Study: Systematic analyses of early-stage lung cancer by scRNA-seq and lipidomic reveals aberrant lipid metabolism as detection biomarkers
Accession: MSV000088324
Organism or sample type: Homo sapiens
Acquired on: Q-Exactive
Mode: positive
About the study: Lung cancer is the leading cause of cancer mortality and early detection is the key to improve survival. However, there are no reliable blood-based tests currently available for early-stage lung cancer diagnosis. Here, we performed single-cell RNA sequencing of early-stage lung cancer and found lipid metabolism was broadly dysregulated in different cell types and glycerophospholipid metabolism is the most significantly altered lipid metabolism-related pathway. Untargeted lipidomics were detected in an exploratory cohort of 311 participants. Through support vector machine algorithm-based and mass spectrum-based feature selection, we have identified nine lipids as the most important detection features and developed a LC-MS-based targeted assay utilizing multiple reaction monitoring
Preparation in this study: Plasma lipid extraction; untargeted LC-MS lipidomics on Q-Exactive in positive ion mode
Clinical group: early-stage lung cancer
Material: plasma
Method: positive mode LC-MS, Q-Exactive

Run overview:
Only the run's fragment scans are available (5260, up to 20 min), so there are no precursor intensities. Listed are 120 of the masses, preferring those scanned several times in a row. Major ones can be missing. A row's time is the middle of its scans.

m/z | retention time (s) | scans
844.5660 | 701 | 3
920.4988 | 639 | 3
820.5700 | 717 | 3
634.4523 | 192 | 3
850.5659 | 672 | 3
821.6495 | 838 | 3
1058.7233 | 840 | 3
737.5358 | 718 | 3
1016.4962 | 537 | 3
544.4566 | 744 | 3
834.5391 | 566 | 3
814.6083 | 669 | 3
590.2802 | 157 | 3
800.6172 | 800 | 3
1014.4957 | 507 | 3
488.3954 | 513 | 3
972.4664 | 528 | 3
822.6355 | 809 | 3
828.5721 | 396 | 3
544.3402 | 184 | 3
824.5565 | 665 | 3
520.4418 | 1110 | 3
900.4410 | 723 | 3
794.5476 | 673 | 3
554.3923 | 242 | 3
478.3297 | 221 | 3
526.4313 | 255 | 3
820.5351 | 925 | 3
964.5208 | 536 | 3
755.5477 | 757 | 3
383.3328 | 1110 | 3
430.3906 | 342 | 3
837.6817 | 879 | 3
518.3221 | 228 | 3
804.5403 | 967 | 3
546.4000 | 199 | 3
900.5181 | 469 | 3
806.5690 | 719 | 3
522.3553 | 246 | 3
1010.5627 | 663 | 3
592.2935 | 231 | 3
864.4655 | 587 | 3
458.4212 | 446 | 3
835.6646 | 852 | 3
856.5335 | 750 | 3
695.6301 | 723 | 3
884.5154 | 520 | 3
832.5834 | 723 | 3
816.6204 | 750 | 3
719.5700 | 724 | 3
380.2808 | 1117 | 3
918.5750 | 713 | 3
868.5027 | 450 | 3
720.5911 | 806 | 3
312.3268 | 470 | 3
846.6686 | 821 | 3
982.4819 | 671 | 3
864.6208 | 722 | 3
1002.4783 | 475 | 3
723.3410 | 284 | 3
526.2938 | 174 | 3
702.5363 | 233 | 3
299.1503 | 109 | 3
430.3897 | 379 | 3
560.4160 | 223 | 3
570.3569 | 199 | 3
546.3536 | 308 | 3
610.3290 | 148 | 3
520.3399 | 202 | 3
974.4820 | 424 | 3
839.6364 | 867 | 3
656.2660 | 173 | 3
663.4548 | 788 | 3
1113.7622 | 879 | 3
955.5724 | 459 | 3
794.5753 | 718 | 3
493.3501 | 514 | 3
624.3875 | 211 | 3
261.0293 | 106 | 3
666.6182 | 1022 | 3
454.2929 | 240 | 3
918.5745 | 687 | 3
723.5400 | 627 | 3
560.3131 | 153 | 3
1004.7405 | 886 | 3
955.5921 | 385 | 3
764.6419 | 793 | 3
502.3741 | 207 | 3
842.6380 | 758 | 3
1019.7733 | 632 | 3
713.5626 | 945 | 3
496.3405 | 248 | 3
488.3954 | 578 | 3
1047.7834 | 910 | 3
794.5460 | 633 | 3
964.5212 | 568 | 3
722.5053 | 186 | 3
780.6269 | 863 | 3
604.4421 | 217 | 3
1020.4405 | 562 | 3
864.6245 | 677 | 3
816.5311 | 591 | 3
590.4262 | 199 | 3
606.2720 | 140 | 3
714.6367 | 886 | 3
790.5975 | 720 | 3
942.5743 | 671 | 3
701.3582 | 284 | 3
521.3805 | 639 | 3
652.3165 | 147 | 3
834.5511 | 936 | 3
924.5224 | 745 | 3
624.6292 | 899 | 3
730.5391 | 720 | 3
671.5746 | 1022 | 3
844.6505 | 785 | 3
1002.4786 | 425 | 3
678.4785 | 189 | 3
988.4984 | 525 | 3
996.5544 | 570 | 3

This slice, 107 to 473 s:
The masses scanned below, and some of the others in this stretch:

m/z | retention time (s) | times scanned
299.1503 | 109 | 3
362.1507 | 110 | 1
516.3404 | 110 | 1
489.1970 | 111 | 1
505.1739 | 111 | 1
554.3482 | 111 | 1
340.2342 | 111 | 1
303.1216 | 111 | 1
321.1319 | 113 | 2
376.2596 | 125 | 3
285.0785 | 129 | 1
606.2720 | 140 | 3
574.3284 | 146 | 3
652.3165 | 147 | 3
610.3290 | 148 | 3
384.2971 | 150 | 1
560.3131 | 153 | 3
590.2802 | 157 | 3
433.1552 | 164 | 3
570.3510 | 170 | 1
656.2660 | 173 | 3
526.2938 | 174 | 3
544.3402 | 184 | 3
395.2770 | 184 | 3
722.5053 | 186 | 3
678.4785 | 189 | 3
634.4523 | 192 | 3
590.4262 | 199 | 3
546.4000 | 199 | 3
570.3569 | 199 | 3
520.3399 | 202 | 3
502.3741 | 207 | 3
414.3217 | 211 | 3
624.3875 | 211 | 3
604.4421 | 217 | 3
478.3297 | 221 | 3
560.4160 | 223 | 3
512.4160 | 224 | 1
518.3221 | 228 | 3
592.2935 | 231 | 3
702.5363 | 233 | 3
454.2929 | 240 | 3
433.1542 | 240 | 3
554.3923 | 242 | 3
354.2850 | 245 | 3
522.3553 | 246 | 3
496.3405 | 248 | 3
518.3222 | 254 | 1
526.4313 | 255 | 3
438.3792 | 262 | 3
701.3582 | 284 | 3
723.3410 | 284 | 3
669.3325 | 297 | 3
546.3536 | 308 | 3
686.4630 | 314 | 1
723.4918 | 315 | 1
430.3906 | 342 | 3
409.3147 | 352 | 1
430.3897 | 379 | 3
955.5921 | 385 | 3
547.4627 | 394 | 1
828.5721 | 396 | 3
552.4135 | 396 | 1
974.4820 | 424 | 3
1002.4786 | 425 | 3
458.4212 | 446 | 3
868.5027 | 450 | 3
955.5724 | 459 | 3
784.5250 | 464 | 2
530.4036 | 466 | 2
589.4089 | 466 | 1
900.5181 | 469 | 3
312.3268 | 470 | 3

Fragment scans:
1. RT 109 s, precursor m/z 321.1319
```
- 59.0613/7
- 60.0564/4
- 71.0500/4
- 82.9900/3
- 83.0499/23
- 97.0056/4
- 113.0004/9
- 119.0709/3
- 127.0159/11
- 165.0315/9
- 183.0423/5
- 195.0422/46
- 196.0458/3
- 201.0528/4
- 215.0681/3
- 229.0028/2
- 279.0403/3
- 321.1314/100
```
Small ions: 119.0709 C5H11O3+, 59.0613 C2H7N2+.

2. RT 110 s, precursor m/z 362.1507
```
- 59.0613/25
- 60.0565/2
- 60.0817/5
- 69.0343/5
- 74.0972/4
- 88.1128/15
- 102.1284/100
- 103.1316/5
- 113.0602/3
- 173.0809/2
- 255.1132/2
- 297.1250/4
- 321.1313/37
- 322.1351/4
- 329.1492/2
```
Small ions: 102.1284 C6H16N+, 88.1128 C5H14N+, 59.0613 C2H7N2+.

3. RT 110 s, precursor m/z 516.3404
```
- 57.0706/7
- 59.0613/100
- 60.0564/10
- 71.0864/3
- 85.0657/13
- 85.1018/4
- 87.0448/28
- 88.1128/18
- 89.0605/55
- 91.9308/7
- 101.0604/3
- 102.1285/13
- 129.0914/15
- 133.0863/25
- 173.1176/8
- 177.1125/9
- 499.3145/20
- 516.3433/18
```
Precursor loses NH3 to 499.3145. Small ions: 102.1285 C6H16N+, 89.0605 C4H9O2+, 88.1128 C5H14N+, 87.0448 C4H7O2+, 59.0613 C2H7N2+, 57.0706 C4H9+. Often a marker: 89.0605 (polyethylene glycol unit); isomers are possible. Formula candidates: C24H46N5O7+ 0.38.

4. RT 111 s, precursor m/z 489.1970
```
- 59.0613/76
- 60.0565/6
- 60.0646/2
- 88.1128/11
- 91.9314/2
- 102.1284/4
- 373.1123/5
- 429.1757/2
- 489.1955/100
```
Composition C20H34NaO12+; not identified further. This ion alone may not settle the call.

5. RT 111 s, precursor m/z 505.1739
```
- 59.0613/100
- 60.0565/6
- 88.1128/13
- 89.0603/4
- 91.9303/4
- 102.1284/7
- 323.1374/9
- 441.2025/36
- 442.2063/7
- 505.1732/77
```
Small ions: 102.1284 C6H16N+, 88.1128 C5H14N+, 59.0613 C2H7N2+.

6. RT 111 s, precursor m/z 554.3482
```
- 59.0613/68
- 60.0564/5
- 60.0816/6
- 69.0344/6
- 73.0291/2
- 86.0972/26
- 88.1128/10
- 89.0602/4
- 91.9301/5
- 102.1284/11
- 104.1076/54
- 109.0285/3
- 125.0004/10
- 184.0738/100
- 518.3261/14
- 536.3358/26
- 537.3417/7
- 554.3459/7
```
A weak lead: PC 18:0;O, C26H52NO9P, [M+H]+. Estimated probability 0.53.
Annotated peaks:
  60.0816 C3H10N+
  69.0344 C4H5O+
  86.0972 C5H12N+
  88.1128 C5H14N+
  102.1284 C6H16N+
  104.1076 C5H14NO+
  125.0004 C2H6O4P+
  518.3261 C26H49NO7P+
  536.3358 C26H51NO8P+
  554.3459 C26H53NO9P+ (precursor)

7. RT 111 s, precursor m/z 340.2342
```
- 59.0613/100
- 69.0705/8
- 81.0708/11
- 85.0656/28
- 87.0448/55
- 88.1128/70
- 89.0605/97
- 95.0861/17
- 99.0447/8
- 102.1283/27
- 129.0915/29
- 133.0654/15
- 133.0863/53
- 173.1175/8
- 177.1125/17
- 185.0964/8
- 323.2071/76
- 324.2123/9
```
Small ions: 102.1283 C6H16N+, 95.0861 C7H11+, 89.0605 C4H9O2+, 88.1128 C5H14N+, 87.0448 C4H7O2+, 81.0708 C6H9+, 69.0705 C5H9+, 59.0613 C2H7N2+. Often a marker: 89.0605 (polyethylene glycol unit); isomers are possible.

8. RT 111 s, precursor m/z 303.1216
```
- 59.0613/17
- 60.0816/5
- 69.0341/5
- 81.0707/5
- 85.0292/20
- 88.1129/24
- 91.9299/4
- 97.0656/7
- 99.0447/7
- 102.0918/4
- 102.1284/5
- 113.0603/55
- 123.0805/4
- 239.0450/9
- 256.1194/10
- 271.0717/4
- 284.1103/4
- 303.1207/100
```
Small ions: 102.1284 C6H16N+, 88.1129 C5H14N+, 85.0292 C4H5O2+, 81.0707 C6H9+, 60.0816 C3H10N+, 59.0613 C2H7N2+. Often a marker: 85.0292 (the acylcarnitine marker); isomers are possible.

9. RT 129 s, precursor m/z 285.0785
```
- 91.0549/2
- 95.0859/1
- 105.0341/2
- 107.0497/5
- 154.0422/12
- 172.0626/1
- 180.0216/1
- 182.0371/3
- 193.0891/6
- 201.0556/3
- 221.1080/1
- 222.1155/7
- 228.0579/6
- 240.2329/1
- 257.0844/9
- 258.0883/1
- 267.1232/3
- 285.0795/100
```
C16H14ClN2O+; most likely C16H13ClN2O as [M+H]+. No structure assigned. Estimated probability 0.97. Likely class: Benzodiazepines.
Annotated peaks:
  91.0549 C7H7+
  105.0341 C7H5O+
  107.0497 C7H7O+
  154.0422 C8H9ClN+
  180.0216 C9H7ClNO+
  182.0371 C9H9ClNO+
  221.1080 C15H13N2+
  228.0579 C14H11ClN+
  257.0844 C15H14ClN2+
  285.0795 C16H14ClN2O+ (precursor)

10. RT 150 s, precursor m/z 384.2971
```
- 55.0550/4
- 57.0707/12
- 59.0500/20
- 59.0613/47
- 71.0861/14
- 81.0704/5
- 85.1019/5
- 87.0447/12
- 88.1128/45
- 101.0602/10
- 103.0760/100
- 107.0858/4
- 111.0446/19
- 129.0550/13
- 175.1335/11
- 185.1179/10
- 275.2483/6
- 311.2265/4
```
Best ion formula, uncertain: C18H42NO7+. Estimated probability 0.53.
Annotated peaks:
  57.0707 C4H9+
  59.0500 C3H7O+
  71.0861 C5H11+
  81.0704 C6H9+
  85.1019 C6H13+
  87.0447 C4H7O2+
  101.0602 C5H9O2+
  103.0760 C5H11O2+
  111.0446 C6H7O2+
  129.0550 C6H9O3+
  175.1335 C9H19O3+
  185.1179 C10H17O3+

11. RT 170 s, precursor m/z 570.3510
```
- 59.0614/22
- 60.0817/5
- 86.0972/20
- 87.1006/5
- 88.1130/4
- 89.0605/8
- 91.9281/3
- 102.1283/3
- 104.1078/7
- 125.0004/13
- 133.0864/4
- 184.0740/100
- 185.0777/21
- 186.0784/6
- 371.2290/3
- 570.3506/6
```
Tentative: LPC 22:5 (C30H52NO7P, [M+H]+). Class: lysophosphatidylcholine.
Annotated peaks:
  86.0972 C5H12N+
  104.1078 C5H14NO+
  125.0004 C2H6O4P+

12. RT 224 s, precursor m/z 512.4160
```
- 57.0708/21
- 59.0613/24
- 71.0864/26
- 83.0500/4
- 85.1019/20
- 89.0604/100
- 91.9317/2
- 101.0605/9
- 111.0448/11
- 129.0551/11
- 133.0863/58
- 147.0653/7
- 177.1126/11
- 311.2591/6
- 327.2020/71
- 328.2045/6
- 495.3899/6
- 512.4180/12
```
C26H58NO8+; most likely C26H54O8 as [M+NH4]+. No structure assigned. Estimated probability 0.90. Likely class: Organooxygen compounds.
Annotated peaks:
  57.0708 C4H9+
  71.0864 C5H11+
  85.1019 C6H13+
  89.0604 C4H9O2+
  101.0605 C5H9O2+
  111.0448 C6H7O2+
  129.0551 C6H9O3+
  133.0863 C6H13O3+
  147.0653 C6H11O4+
  177.1126 C8H17O4+
  327.2020 C14H31O8+
  495.3899 C26H55O8+
  512.4180 C26H58NO8+ (precursor)

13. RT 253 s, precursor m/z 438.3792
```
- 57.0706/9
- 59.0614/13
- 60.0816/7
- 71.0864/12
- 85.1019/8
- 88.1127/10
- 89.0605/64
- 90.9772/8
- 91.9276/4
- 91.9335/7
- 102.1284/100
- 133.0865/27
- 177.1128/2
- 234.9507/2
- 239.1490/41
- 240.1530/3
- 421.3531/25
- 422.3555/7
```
Composition C23H52NO6+; not identified further. Estimated probability 0.99. Likely class: Organooxygen compounds.
Annotated peaks:
  57.0706 C4H9+
  71.0864 C5H11+
  85.1019 C6H13+
  239.1490 C10H23O6+
  421.3531 C23H49O6+

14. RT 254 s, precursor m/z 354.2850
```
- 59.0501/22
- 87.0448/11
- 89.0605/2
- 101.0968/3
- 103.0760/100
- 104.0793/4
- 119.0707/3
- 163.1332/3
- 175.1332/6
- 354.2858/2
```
C17H40NO6+; most likely C17H36O6 as [M+NH4]+. No structure assigned. Estimated probability 0.95. Likely class: Organooxygen compounds.
Annotated peaks:
  59.0501 C3H7O+
  87.0448 C4H7O2+
  103.0760 C5H11O2+
  175.1332 C9H19O3+
  354.2858 C17H40NO6+ (precursor)
Structure candidates for C17H36O6 [M+NH4]+, most likely first:
  CCCCOCCOCCOCOCCOCCOCCCC (0.42)
  none of these (0.58)

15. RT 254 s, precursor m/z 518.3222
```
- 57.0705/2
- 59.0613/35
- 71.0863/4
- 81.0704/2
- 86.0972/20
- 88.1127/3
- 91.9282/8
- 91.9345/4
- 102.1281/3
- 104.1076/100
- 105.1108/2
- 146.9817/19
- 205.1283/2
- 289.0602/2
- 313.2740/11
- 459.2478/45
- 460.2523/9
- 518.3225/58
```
C24H50NO7P, seen as [M+Na]+: LPC 16:0. Compound class: lysophosphatidylcholine.
Annotated peaks:
  57.0705 C4H9+
  71.0863 C5H11+
  86.0972 C5H12N+
  104.1076 C5H14NO+
  146.9817 C2H5NaO4P+
  313.2740 C19H37O3+
  459.2478 C21H41NaO7P+
  518.3225 C24H50NNaO7P+ (precursor)

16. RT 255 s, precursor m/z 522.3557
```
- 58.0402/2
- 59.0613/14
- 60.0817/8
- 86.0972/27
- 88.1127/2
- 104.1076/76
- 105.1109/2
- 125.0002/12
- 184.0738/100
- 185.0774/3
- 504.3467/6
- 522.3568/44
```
Level 3: LPC 18:1 | C26H52NO7P | [M+H]+.
Annotated peaks:
  60.0817 C3H10N+
  86.0972 C5H12N+
  104.1076 C5H14NO+
  125.0002 C2H6O4P+
  504.3467 C26H51NO6P+
  522.3568 C26H53NO7P+ (precursor)

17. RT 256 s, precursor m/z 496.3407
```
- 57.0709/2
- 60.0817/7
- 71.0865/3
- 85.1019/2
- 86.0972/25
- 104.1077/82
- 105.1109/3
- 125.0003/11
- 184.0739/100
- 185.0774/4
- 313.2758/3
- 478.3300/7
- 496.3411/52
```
lysophosphatidylcholine; LPC 16:0; C24H50NO7P; [M+H]+. Branching and the place of the chain on the backbone are not determined.
Annotated peaks:
  60.0817 C3H10N+
  86.0972 C5H12N+
  104.1077 C5H14NO+
  125.0003 C2H6O4P+
  478.3300 C24H49NO6P+
  496.3411 C24H51NO7P+ (precursor)

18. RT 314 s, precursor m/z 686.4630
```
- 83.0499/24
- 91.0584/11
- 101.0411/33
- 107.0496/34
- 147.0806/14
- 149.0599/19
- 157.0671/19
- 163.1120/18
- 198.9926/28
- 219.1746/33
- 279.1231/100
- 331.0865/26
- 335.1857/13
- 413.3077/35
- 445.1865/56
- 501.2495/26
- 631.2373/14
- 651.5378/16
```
C40H64NO8+; most likely C40H60O8 as [M+NH4]+. No structure assigned. Estimated probability 0.93. Likely class: Benzene and substituted derivatives.
Annotated peaks:
  83.0499 C5H7O+
  107.0496 C7H7O+
  147.0806 C10H11O+
  149.0599 C9H9O2+
  163.1120 C11H15O+
  219.1746 C15H23O+
  279.1231 C15H19O5+
  335.1857 C19H27O5+
  413.3077 C27H41O3+
  445.1865 C24H29O8+
  501.2495 C28H37O8+
Structure candidates for C40H60O8 [M+NH4]+, most likely first:
  CC(C)(C)c1cc(CCC(=O)OCC2(COC(=O)CCc3cc(C(C)(C)C)c(O)c(C(C)(C)C)c3)COCOC2)cc(C(C)(C)C)c1O (in silico) (0.19)
  CC(COC=O)(COC(=O)CCc1cc(C(C)(C)C)c(O)c(C(C)(C)C)c1)COC(=O)CCc1cc(C(C)(C)C)c(O)c(C(C)(C)C)c1 (0.04)
  none of these (0.77)

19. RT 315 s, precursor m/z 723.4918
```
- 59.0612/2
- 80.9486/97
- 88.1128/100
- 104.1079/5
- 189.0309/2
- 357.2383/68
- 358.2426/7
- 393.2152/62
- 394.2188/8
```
Small ions: 104.1079 C5H14NO+, 88.1128 C5H14N+.

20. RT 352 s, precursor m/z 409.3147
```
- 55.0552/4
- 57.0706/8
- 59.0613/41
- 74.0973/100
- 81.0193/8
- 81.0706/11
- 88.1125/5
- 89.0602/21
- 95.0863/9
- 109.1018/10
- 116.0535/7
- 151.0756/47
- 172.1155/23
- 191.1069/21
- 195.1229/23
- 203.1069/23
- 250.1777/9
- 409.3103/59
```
Small ions: 109.1018 C8H13+, 95.0863 C7H11+, 89.0602 C4H9O2+, 81.0706 C6H9+, 74.0973 C4H12N+, 59.0613 C2H7N2+, 57.0706 C4H9+. Often a marker: 89.0602 (polyethylene glycol unit); isomers are possible.

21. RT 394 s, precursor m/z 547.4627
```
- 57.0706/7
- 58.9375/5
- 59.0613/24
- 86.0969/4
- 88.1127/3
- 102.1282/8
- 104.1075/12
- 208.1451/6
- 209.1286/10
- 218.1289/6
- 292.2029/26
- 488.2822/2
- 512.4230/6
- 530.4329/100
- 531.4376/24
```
C32H59N4O3+; most likely C32H55N3O3 as [M+NH4]+. No structure assigned. Estimated probability 0.79.
Annotated peaks:
  57.0706 C4H9+
  59.0613 C2H7N2+
  86.0969 C5H12N+
  102.1282 C6H16N+
  104.1075 C5H14NO+
  208.1451 C11H18N3O+
  209.1286 C11H17N2O2+
  218.1289 C12H16N3O+
  292.2029 C16H26N3O2+
  512.4230 C32H54N3O2+
  530.4329 C32H56N3O3+
Structure candidates for C32H55N3O3 [M+NH4]+, most likely first:
  CCCCCCCCCCCCCCCC(=O)Nc1cc(NC(=O)C(C)(C)C)cc(NC(=O)C(C)(C)C)c1 (in silico) (0.18)
  none of these (0.82)

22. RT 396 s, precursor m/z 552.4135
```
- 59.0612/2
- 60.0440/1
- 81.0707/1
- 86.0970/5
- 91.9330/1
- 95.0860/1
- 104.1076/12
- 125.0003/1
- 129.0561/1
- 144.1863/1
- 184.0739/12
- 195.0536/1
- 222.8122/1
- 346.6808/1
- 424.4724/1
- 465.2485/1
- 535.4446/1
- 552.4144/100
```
Small ions: 104.1076 C5H14NO+, 95.0860 C7H11+, 86.0970 C5H12N+, 81.0707 C6H9+, 59.0612 C2H7N2+. Often a marker: 104.1076 (choline); isomers are possible.

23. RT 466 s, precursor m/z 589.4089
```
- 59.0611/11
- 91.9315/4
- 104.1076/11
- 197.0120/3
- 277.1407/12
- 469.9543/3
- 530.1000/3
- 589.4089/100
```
Best ion formula, uncertain: C33H58NaO7+. This ion alone may not settle the call.

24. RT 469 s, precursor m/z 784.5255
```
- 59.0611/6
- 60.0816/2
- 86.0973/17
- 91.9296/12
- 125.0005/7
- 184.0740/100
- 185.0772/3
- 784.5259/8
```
Small ions: 86.0973 C5H12N+, 59.0611 C2H7N2+.

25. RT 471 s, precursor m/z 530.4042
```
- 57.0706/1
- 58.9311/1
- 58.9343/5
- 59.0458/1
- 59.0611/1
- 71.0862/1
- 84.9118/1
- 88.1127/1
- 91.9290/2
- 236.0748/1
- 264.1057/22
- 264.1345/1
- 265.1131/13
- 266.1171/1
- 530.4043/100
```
Small ions: 88.1127 C5H14N+, 71.0862 C5H11+, 59.0611 C2H7N2+.

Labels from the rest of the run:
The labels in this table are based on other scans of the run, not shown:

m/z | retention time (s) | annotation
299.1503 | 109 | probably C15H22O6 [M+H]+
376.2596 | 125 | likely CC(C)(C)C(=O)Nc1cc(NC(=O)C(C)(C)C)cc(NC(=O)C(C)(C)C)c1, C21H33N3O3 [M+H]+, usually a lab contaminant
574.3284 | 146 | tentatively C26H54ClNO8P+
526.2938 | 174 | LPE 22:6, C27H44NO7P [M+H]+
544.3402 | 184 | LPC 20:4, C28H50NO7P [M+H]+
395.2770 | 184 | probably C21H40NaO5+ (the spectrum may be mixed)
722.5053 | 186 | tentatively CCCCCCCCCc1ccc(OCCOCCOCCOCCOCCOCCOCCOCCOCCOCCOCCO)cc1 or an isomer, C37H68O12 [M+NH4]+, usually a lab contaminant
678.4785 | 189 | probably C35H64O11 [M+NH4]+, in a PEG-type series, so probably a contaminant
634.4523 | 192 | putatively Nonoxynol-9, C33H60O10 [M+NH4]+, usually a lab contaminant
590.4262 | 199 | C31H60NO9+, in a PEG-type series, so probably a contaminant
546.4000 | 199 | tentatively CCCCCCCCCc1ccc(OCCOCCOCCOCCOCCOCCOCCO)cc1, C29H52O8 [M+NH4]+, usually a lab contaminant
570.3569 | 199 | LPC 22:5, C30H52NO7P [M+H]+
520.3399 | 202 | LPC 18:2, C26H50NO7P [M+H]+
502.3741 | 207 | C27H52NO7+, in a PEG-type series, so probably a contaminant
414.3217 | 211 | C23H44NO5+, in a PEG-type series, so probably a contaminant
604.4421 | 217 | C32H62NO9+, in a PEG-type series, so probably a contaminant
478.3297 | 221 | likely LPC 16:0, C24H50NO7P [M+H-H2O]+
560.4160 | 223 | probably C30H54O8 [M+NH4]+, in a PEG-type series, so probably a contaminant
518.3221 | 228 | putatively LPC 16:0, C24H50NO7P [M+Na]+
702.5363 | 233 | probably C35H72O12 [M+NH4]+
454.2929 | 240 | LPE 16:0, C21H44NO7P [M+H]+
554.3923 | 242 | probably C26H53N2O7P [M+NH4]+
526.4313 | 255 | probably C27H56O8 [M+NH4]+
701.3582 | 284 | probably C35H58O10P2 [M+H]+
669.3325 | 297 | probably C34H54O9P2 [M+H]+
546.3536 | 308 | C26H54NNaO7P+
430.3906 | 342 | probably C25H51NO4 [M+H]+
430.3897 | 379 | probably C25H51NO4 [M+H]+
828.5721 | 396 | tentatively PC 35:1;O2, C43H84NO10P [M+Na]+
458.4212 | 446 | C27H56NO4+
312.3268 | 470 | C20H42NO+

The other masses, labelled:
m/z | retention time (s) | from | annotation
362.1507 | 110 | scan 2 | no label
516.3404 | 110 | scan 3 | no label
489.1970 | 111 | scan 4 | probably C20H34NaO12+
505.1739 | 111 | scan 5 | no label
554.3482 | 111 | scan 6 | tentatively PC 18:0;O, C26H52NO9P [M+H]+
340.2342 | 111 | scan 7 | no label
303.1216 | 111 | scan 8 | no label
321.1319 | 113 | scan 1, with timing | probably [M+Na]+ of the molecule that gives 299.1503 (C15H22O6)
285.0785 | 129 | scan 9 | probably C16H13ClN2O [M+H]+
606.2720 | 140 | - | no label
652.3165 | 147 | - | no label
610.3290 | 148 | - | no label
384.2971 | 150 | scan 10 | tentatively C18H42NO7+
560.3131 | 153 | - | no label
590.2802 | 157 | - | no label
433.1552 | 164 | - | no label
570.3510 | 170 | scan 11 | tentatively LPC 22:5 or an isomer, C30H52NO7P [M+H]+
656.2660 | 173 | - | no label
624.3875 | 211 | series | probably a PEG-type polymer or detergent, one of a series 44.026 Da apart in neutral mass
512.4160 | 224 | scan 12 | probably C26H54O8 [M+NH4]+
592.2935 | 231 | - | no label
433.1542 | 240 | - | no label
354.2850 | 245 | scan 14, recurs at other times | probably C17H36O6 [M+NH4]+ (perhaps background, or a peak's tail)
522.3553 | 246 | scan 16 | LPC 18:1, C26H52NO7P [M+H]+
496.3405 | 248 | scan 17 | LPC 16:0, C24H50NO7P [M+H]+
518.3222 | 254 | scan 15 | putatively LPC 16:0, C24H50NO7P [M+Na]+
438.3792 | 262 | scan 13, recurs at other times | C23H52NO6+ (perhaps background, or a peak's tail)
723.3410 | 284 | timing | probably [M+Na]+ of the molecule that gives 701.3582 (C35H58O10P2)
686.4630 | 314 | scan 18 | probably C40H60O8 [M+NH4]+
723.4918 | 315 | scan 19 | no label
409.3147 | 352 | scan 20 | no label
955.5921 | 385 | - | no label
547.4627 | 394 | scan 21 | probably C32H55N3O3 [M+NH4]+
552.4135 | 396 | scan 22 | no label
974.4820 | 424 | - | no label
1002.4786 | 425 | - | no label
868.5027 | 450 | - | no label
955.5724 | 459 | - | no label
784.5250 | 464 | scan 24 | no label
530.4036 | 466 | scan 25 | no label
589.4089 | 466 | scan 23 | tentatively C33H58NaO7+
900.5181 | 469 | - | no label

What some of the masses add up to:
- At 109 s, 2 masses probably come from one molecule, C15H22O6: 299.1503 [M+H]+ and 321.1319 [M+Na]+.
- At 284 s, 2 masses probably come from one molecule, C35H58O10P2: 701.3582 [M+H]+ and 723.3410 [M+Na]+.